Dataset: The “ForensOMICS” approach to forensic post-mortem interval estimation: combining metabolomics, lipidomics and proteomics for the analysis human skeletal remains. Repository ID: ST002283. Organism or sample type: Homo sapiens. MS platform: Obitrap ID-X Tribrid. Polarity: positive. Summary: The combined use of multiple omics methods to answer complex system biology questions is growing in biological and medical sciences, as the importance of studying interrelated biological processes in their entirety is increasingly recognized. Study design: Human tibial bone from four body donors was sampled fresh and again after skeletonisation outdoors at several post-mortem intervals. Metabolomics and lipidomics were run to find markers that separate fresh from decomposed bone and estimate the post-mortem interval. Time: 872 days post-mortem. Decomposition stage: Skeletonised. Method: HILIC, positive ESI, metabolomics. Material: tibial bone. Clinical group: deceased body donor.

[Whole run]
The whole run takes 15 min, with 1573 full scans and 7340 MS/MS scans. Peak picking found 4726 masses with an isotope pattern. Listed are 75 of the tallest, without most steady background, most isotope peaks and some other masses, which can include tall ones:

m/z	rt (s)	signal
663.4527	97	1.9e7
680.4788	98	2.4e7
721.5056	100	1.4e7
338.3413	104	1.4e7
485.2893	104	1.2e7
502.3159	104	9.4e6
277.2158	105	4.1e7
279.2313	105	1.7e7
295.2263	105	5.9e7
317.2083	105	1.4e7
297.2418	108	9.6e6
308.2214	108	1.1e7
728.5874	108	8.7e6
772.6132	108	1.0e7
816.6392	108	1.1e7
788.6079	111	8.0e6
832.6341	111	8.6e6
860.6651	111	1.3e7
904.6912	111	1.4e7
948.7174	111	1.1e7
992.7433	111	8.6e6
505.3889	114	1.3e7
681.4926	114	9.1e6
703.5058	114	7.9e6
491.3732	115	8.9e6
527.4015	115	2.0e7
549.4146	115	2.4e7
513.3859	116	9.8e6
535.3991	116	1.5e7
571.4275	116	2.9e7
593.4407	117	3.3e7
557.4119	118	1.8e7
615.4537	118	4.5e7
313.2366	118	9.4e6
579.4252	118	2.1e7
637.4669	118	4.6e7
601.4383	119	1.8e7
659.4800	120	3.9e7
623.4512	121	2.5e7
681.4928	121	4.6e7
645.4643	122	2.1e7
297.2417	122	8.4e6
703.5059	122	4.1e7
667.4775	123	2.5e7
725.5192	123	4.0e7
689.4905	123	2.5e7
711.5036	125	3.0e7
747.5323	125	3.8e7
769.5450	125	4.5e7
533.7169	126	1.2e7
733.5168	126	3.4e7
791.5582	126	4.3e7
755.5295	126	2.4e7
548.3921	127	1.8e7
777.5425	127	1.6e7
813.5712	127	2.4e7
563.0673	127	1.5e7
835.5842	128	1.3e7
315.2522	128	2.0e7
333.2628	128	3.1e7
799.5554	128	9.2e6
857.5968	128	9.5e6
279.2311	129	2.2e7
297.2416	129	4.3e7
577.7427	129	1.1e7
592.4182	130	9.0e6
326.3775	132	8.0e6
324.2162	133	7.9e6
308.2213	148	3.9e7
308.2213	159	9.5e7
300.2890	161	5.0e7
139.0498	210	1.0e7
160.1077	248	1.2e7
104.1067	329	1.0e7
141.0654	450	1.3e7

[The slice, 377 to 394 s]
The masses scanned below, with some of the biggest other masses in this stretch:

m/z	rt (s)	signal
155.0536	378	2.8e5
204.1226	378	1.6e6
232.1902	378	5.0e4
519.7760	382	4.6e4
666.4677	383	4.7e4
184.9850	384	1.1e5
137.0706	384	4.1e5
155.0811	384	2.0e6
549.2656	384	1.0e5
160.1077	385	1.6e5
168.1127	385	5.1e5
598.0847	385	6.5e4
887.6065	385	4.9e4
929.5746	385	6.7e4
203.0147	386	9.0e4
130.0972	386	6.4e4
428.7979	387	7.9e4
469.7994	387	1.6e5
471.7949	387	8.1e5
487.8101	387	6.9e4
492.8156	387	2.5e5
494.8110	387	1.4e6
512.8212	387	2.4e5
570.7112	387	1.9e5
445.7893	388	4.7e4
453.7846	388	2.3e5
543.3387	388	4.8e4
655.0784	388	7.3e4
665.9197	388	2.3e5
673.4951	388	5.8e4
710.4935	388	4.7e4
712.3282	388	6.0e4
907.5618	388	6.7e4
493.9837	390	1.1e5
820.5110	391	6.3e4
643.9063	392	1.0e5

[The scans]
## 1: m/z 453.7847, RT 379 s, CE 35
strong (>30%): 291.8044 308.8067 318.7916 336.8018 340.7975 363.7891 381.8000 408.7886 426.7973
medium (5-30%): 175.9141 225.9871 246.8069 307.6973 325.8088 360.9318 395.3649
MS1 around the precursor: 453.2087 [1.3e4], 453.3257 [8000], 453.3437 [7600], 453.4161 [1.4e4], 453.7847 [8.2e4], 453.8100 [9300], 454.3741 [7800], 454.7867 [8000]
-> Likely inorganic or metal-containing ion. Confidence 0.80.

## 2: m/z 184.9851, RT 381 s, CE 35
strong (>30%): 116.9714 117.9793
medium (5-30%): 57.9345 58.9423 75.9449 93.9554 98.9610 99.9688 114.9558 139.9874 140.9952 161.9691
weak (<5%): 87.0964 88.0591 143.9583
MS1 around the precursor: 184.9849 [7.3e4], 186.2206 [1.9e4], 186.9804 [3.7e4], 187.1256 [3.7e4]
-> Likely inorganic or metal-containing ion. Confidence 0.80.

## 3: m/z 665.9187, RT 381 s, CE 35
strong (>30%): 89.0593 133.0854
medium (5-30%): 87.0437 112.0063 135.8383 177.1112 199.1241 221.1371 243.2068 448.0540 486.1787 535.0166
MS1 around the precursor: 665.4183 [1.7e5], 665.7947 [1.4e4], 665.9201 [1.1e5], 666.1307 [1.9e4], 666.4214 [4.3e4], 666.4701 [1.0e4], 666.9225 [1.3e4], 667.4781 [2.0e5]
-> No formula scored well. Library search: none. The spectrum may be mixed.

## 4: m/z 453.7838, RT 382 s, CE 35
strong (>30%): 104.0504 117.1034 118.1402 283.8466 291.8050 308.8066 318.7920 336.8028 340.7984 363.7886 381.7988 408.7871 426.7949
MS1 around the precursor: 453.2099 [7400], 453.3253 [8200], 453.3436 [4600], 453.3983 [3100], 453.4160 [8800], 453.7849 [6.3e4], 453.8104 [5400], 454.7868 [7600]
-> Likely inorganic or metal-containing ion. Confidence 0.80.

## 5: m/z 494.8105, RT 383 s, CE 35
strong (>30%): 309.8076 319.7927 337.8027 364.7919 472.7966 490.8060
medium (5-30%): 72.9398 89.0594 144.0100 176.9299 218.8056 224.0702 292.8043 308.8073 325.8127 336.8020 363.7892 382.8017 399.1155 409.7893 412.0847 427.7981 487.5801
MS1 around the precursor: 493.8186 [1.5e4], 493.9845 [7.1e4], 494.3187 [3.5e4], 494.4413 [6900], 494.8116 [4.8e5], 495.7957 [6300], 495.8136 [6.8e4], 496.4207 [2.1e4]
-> Likely inorganic or metal-containing ion. Confidence 0.80.

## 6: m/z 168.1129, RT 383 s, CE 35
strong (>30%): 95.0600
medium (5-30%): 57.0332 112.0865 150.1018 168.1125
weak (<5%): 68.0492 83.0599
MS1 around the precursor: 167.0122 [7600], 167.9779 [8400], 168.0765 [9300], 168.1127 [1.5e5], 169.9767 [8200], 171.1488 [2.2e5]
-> [M+H]+ of C8H13N3O; a weak lead is N-[2-(1H-imidazol-5-yl)ethyl]propanamide, CCC(=O)NCCc1cnc[nH]1 or something close to it. This structure is predicted, not taken from a compound database. Confidence 0.69. Class: Azoles.
Fragment ions: 57.0332 C3H5O+ (loss of C5H9N3); 95.0600 C5H7N2+ (loss of C3H7NO); 112.0865 C5H10N3+ (loss of C3H4O); 150.1018 C8H12N3+ (loss of H2O); 168.1125 precursor

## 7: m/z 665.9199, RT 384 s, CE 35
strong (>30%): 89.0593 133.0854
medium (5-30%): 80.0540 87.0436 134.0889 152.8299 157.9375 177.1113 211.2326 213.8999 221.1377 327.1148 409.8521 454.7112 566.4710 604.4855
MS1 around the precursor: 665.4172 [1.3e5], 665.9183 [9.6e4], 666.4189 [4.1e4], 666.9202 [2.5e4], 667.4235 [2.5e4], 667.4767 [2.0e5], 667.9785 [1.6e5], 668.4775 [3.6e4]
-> No formula scored well. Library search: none. The spectrum may be mixed.

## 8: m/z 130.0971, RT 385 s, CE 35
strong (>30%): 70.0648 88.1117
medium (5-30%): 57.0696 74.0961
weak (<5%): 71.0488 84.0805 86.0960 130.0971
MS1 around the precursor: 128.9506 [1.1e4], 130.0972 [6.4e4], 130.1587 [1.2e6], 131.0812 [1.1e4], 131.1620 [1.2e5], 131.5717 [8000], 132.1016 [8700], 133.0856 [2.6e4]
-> C5H12N3O+; most likely C5H11N3O as [M+H]+. No structure assigned. The spectrum may be mixed.

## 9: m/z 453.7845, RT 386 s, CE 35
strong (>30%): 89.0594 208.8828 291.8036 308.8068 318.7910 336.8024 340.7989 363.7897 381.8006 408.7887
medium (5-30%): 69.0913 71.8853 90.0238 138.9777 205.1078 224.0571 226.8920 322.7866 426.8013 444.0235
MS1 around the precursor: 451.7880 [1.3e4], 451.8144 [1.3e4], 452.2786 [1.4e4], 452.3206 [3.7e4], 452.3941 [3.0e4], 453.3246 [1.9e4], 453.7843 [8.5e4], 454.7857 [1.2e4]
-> Likely inorganic or metal-containing ion. Confidence 0.80.

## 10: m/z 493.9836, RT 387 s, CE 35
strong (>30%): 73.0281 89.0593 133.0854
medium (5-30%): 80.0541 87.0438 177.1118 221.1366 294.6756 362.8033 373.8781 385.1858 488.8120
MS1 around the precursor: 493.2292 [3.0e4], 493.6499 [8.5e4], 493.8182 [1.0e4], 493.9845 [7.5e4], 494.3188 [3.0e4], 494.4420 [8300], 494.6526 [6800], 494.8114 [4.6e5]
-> No formula scored well. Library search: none. The spectrum may be mixed.

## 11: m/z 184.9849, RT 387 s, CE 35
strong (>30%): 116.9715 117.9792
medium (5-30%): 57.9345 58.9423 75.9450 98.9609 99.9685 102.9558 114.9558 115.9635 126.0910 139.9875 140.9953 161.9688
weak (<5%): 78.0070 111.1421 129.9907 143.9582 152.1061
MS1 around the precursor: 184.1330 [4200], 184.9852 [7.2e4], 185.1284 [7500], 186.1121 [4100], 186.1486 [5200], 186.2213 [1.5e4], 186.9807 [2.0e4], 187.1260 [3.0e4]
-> Likely inorganic or metal-containing ion. Confidence 0.80.

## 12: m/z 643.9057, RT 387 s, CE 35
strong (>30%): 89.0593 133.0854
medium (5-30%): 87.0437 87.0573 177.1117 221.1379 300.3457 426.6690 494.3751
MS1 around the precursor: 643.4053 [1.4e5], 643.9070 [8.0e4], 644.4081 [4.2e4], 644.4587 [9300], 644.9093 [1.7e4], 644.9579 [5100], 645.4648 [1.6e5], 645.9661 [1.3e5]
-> No formula scored well. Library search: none. The spectrum may be mixed.

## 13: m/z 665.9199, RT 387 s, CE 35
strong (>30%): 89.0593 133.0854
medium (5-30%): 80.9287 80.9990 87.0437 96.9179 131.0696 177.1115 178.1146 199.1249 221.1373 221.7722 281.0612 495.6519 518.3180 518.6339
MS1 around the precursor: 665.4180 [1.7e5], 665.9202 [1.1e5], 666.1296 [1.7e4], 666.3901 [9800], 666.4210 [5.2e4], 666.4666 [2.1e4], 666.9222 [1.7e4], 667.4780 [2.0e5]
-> No formula scored well. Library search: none. The spectrum may be mixed.

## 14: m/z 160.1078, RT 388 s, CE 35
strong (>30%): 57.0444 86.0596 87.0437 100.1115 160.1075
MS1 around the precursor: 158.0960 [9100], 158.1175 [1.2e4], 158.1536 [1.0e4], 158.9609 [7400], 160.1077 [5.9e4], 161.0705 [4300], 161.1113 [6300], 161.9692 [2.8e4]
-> C6H14N3O2+; most likely C6H13N3O2 as [M+H]+. No structure assigned. Confidence 0.82.
Chance of each structure for C6H13N3O2 [M+H]+: 4-(1,2,4-triazolidin-1-yl)butanoic acid, O=C(O)CCCN1CNCN1, p=8%; 4-(triazolidin-1-yl)butanoic acid, O=C(O)CCCN1CCNN1, p=5%; 4-[(N'-methylcarbamimidoyl)amino]butanoic acid, CN=C(N)NCCCC(=O)O, p=5%; something else, p=82%
Fragment ions: 57.0444 C2H5N2+ (loss of C4H9NO2); 86.0596 C4H8NO+ (loss of C2H6N2O); 87.0437 C4H7O2+ (loss of C2H7N3); 160.1075 precursor

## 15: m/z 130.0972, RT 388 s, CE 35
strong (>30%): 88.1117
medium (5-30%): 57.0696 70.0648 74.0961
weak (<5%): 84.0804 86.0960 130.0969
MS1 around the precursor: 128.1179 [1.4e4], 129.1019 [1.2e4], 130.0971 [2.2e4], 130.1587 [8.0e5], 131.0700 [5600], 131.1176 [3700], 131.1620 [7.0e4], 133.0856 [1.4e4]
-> C5H12N3O+; most likely C5H11N3O as [M+H]+. No structure assigned. The spectrum may be mixed.

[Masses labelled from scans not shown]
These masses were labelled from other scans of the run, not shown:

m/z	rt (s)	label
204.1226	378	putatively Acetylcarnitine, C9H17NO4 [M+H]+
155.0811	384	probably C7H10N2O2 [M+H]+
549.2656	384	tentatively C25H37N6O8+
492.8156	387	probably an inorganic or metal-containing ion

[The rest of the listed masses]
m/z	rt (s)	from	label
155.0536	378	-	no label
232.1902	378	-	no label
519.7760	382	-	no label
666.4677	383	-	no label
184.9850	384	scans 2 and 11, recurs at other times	probably an inorganic or metal-containing ion (perhaps background, or a peak's tail)
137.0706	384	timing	probably [M+H-H2O]+ of the molecule that gives 155.0811 (C7H10N2O2)
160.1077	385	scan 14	probably C6H13N3O2 [M+H]+
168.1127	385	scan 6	tentatively N-[2-(1H-imidazol-5-yl)ethyl]propanamide or an isomer, C8H13N3O [M+H]+
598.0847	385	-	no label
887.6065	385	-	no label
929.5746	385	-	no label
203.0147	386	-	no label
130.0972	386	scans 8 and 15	probably C5H11N3O [M+H]+ (the spectrum may be mixed)
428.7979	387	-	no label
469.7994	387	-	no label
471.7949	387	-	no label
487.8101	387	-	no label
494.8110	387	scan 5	probably an inorganic or metal-containing ion
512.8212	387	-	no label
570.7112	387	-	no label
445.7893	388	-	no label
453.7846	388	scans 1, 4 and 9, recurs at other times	probably an inorganic or metal-containing ion (perhaps background, or a peak's tail)
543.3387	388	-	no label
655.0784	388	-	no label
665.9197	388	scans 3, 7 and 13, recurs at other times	no label (perhaps background, or a peak's tail)
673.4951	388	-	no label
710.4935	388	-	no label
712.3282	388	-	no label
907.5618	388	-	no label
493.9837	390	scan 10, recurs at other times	no label (perhaps background, or a peak's tail)
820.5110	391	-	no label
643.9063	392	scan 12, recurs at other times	no label (perhaps background, or a peak's tail)

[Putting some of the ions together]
- At 384 s, 2 masses probably come from one molecule, C7H10N2O2: 155.0811 [M+H]+ and 137.0706 [M+H-H2O]+.